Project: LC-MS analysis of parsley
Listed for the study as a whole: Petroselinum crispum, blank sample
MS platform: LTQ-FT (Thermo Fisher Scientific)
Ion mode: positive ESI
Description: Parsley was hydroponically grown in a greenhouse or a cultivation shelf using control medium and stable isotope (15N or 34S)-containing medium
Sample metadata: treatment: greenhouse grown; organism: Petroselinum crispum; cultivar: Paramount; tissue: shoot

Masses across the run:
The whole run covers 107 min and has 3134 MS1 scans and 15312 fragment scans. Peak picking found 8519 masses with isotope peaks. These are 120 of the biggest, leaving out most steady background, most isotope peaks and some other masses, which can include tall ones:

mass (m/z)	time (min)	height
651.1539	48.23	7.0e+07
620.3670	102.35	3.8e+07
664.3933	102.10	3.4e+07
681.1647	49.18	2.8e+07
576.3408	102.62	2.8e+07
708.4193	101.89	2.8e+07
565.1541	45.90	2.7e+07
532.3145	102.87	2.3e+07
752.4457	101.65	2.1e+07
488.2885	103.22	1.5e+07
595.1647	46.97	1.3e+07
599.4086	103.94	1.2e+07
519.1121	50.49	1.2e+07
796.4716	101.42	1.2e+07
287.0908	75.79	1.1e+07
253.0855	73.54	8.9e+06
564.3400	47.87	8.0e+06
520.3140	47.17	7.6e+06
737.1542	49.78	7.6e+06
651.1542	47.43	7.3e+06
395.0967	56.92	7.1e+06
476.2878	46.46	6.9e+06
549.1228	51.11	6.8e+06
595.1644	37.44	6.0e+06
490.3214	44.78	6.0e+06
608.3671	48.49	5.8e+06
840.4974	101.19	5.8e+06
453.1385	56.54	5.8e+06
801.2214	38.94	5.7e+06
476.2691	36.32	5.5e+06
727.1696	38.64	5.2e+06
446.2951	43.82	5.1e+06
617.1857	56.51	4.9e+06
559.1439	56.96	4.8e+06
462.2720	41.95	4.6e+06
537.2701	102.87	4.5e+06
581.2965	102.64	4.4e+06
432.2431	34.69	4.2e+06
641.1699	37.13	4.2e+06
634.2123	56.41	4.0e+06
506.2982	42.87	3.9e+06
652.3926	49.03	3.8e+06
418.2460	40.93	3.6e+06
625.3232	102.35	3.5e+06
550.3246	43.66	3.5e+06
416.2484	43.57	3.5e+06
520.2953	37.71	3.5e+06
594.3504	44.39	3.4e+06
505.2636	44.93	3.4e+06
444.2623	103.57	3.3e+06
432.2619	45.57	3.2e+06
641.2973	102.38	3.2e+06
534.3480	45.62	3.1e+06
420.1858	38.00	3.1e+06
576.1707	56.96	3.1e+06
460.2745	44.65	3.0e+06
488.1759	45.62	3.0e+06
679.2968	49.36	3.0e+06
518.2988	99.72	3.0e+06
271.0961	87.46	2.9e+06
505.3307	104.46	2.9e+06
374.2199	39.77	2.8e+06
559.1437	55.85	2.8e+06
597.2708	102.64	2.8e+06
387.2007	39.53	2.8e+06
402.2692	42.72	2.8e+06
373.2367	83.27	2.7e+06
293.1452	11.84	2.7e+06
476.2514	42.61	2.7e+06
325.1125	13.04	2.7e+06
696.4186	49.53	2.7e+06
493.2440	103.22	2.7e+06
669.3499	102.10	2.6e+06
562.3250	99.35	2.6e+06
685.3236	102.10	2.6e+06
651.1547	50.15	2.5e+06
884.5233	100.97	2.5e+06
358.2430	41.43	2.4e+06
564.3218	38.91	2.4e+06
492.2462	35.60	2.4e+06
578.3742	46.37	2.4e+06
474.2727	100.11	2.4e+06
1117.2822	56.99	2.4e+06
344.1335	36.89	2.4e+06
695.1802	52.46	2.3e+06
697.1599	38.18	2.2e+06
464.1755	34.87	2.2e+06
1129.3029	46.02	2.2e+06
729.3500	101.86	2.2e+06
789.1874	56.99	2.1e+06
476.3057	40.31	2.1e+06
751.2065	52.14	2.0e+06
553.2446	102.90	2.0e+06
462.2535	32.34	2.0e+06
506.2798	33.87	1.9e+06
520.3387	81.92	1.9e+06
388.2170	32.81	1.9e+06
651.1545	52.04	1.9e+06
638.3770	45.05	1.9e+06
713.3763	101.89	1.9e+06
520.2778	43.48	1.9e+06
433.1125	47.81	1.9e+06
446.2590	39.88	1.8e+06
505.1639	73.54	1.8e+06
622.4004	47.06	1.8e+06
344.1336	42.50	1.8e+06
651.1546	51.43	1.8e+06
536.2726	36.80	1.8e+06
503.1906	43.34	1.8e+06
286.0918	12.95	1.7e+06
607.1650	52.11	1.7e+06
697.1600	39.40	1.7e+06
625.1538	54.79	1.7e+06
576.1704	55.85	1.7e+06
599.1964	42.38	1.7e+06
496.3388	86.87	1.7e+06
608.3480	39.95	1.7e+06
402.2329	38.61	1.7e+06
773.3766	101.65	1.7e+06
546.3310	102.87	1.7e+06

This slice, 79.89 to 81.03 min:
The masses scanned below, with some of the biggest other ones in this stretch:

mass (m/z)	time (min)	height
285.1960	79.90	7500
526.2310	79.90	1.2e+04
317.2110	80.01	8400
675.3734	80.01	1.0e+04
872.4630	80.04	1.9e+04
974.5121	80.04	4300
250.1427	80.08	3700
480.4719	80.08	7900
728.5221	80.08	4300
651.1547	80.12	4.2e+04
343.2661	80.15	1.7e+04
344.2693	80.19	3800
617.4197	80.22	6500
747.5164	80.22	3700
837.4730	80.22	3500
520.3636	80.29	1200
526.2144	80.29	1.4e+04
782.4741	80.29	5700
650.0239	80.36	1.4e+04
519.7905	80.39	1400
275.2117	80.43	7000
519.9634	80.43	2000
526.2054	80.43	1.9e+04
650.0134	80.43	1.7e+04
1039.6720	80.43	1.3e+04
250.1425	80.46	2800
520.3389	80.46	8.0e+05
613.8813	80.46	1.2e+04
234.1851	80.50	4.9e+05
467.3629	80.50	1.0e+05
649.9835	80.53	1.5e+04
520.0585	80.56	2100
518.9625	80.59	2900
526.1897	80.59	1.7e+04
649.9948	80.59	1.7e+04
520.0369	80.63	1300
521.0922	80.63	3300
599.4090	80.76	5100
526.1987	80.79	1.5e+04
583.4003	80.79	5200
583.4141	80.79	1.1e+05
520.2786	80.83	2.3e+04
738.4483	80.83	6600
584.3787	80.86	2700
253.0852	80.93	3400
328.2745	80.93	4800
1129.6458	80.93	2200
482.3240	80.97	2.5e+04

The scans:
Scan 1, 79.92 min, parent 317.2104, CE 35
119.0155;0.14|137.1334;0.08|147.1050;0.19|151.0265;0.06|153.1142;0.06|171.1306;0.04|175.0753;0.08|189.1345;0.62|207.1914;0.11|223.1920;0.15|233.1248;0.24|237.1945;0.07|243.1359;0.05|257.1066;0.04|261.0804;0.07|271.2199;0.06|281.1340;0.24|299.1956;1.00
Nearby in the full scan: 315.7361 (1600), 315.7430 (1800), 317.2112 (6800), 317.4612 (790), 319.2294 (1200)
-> Best ion formula, uncertain: C20H29O3+. Much of the strong signal is not assigned to this ion.

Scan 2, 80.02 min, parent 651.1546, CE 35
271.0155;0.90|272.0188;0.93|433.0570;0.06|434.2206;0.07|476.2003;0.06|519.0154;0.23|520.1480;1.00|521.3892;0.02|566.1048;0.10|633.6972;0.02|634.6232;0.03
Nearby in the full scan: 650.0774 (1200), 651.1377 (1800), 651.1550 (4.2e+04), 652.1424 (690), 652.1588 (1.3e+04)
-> Composition C29H31O17+; not identified further. A better scan would help confirm this.

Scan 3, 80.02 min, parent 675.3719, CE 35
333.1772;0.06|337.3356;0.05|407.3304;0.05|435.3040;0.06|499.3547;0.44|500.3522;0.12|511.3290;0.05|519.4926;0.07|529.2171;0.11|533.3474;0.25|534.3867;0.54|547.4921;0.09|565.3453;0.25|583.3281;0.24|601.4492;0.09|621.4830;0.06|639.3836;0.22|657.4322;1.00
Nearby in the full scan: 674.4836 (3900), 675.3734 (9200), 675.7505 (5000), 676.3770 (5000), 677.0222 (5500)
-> Best ion formula, uncertain: C35H56NaO11+.

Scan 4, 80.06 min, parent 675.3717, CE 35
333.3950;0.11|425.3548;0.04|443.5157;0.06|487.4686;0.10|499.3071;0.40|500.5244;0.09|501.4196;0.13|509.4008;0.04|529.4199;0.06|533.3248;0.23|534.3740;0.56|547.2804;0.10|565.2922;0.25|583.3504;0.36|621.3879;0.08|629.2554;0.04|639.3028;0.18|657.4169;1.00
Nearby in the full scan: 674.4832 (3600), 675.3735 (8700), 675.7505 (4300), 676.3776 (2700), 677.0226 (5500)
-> Best ion formula, uncertain: C35H56NaO11+. Much of the strong signal is not assigned to this ion.

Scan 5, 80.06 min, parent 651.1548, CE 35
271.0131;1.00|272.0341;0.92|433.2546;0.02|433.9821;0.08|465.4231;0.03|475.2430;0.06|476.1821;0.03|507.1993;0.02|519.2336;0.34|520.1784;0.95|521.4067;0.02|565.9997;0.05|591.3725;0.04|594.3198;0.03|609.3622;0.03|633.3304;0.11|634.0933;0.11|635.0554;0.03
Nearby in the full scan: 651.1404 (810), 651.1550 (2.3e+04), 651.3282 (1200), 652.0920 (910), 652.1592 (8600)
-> Composition C29H31O17+; not identified further. A better scan would help confirm this.

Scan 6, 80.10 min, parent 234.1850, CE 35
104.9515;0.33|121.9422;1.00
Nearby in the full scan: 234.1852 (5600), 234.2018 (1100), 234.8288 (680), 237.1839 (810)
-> Best ion formula, uncertain: C15H24NO+. Much of the strong signal is not assigned to this ion.

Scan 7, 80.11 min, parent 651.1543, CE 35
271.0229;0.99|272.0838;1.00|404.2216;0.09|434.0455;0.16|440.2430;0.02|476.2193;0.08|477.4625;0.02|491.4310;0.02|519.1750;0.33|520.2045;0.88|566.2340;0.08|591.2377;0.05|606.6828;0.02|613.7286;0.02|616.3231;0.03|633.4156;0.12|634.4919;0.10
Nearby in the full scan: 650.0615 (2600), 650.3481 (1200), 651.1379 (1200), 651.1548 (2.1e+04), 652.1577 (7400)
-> Composition C29H31O17+; not identified further. A better scan would help confirm this.
Peaks:
- 272.0838 C19H12O2+•

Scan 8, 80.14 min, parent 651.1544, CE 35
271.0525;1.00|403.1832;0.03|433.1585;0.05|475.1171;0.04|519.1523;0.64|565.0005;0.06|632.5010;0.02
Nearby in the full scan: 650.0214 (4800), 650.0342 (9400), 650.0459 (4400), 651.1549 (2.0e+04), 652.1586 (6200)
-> Composition C29H31O17+; not identified further. A better scan would help confirm this.

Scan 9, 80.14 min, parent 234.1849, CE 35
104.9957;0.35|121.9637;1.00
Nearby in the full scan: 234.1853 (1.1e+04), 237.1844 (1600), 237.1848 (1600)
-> Best ion formula, uncertain: C15H24NO+. A better scan would help confirm this. Much of the strong signal is not assigned to this ion.

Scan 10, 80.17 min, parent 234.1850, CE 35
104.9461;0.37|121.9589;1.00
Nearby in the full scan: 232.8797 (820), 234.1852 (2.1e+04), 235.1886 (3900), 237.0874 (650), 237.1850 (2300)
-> Best ion formula, uncertain: C15H24NO+. A better scan would help confirm this. Much of the strong signal is not assigned to this ion.

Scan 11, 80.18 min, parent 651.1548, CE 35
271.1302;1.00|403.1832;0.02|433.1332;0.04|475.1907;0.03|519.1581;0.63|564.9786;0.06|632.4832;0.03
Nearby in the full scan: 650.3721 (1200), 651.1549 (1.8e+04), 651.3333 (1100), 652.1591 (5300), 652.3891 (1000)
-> Composition C29H31O17+; not identified further. A better scan would help confirm this.

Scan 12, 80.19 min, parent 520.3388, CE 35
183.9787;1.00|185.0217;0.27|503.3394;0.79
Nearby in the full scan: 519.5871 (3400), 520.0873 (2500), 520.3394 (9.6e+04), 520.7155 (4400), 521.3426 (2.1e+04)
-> Formula candidates: C26H51NO7P+, score 0.61. If right, neutral C26H50NO7P, [M+H]+.

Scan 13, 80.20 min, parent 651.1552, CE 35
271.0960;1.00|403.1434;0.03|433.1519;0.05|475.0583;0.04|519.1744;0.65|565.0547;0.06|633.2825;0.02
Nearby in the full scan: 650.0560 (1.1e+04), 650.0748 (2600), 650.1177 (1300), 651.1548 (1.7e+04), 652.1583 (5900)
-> Composition C29H31O17+; not identified further. A better scan would help confirm this.
Peaks:
- 271.0960 C16H15O4+

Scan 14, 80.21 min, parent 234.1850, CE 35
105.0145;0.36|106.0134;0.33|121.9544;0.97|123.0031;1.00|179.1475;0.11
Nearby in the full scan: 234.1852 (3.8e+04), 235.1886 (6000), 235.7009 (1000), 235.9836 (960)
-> Best ion formula, uncertain: C15H24NO+. Much of the strong signal is not assigned to this ion.

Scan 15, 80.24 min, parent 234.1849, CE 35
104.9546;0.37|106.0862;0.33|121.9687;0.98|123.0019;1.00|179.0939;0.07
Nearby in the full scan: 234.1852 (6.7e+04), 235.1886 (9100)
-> Best ion formula, uncertain: C15H24NO+. Much of the strong signal is not assigned to this ion.

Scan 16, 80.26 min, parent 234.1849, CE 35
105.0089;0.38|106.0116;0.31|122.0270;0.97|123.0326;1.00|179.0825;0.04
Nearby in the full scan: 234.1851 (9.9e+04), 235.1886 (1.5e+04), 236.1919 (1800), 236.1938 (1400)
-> Best ion formula, uncertain: C15H24NO+. Much of the strong signal is not assigned to this ion.

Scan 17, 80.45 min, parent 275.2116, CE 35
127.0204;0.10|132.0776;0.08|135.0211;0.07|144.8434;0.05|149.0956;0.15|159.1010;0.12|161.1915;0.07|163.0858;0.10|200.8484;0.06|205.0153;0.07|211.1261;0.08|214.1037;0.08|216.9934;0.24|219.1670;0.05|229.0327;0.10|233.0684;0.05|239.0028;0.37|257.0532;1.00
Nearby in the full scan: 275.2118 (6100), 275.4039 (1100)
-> Best ion formula, uncertain: C17H27N2O+. This ion alone may not settle the call. Much of the strong signal is not assigned to this ion.

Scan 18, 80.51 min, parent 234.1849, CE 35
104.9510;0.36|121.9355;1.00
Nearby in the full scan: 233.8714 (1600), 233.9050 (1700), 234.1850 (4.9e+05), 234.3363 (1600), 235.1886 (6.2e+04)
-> Best ion formula, uncertain: C15H24NO+. A better scan would help confirm this. Much of the strong signal is not assigned to this ion.

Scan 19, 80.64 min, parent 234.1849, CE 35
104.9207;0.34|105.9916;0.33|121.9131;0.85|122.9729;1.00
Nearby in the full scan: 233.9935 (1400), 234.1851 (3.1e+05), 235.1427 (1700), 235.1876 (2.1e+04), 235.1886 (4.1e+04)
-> Best ion formula, uncertain: C15H24NO+. Much of the strong signal is not assigned to this ion.

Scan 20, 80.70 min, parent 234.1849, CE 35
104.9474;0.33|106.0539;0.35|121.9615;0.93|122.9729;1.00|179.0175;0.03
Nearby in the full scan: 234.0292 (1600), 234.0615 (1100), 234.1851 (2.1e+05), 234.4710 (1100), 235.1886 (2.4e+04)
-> Best ion formula, uncertain: C15H24NO+. Much of the strong signal is not assigned to this ion.

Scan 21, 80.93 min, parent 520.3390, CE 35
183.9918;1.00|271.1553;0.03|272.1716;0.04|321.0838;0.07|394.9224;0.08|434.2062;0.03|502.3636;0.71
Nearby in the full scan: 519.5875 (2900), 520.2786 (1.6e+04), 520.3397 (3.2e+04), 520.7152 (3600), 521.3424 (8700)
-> Best ion formula, uncertain: C26H51NO7P+. A better scan would help confirm this. The spectrum may be mixed.
Peaks:
- 183.9918 C7H5O4P+•

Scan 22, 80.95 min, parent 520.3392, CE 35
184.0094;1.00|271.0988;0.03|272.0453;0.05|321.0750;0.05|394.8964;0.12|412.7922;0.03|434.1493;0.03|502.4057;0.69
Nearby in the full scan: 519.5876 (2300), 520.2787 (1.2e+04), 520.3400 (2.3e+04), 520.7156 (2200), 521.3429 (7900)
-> Best ion formula, uncertain: C26H51NO7P+. A better scan would help confirm this. Much of the strong signal is not assigned to this ion.

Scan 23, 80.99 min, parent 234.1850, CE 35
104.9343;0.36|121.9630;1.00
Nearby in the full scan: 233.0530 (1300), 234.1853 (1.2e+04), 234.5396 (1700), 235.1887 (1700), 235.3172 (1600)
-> Best ion formula, uncertain: C15H24NO+. Much of the strong signal is not assigned to this ion.

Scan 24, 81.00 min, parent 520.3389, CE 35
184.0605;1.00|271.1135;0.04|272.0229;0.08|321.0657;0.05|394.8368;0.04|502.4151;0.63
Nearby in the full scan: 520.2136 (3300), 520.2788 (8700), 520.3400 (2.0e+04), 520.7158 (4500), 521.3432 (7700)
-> A weak lead: LPC 18:2, C26H51NO7P, [M]+. The spectrum may be mixed.
Peaks:
- 184.0605 C8H10NO4+

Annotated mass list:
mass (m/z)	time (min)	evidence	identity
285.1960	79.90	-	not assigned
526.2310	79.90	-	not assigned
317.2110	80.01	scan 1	tentatively C20H29O3+ (the spectrum may be mixed)
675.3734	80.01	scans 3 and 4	tentatively C35H56NaO11+
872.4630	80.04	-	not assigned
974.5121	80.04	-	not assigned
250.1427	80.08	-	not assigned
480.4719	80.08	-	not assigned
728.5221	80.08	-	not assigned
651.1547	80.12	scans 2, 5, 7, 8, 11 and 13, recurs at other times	probably C29H31O17+ (perhaps background, or a peak's tail)
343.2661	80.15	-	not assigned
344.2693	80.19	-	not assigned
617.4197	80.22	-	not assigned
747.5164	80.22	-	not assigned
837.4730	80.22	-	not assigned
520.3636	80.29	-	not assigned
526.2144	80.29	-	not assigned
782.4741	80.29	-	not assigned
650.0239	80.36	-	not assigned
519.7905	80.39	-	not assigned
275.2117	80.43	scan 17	tentatively C17H27N2O+ (the spectrum may be mixed)
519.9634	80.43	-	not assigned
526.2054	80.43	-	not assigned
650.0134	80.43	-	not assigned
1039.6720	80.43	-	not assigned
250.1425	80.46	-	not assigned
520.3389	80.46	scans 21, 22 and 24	tentatively LPC 18:2, C26H51NO7P [M]+ (the spectrum may be mixed)
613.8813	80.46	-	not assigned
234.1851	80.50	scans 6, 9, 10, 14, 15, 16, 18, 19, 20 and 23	tentatively C15H24NO+ (the spectrum may be mixed)
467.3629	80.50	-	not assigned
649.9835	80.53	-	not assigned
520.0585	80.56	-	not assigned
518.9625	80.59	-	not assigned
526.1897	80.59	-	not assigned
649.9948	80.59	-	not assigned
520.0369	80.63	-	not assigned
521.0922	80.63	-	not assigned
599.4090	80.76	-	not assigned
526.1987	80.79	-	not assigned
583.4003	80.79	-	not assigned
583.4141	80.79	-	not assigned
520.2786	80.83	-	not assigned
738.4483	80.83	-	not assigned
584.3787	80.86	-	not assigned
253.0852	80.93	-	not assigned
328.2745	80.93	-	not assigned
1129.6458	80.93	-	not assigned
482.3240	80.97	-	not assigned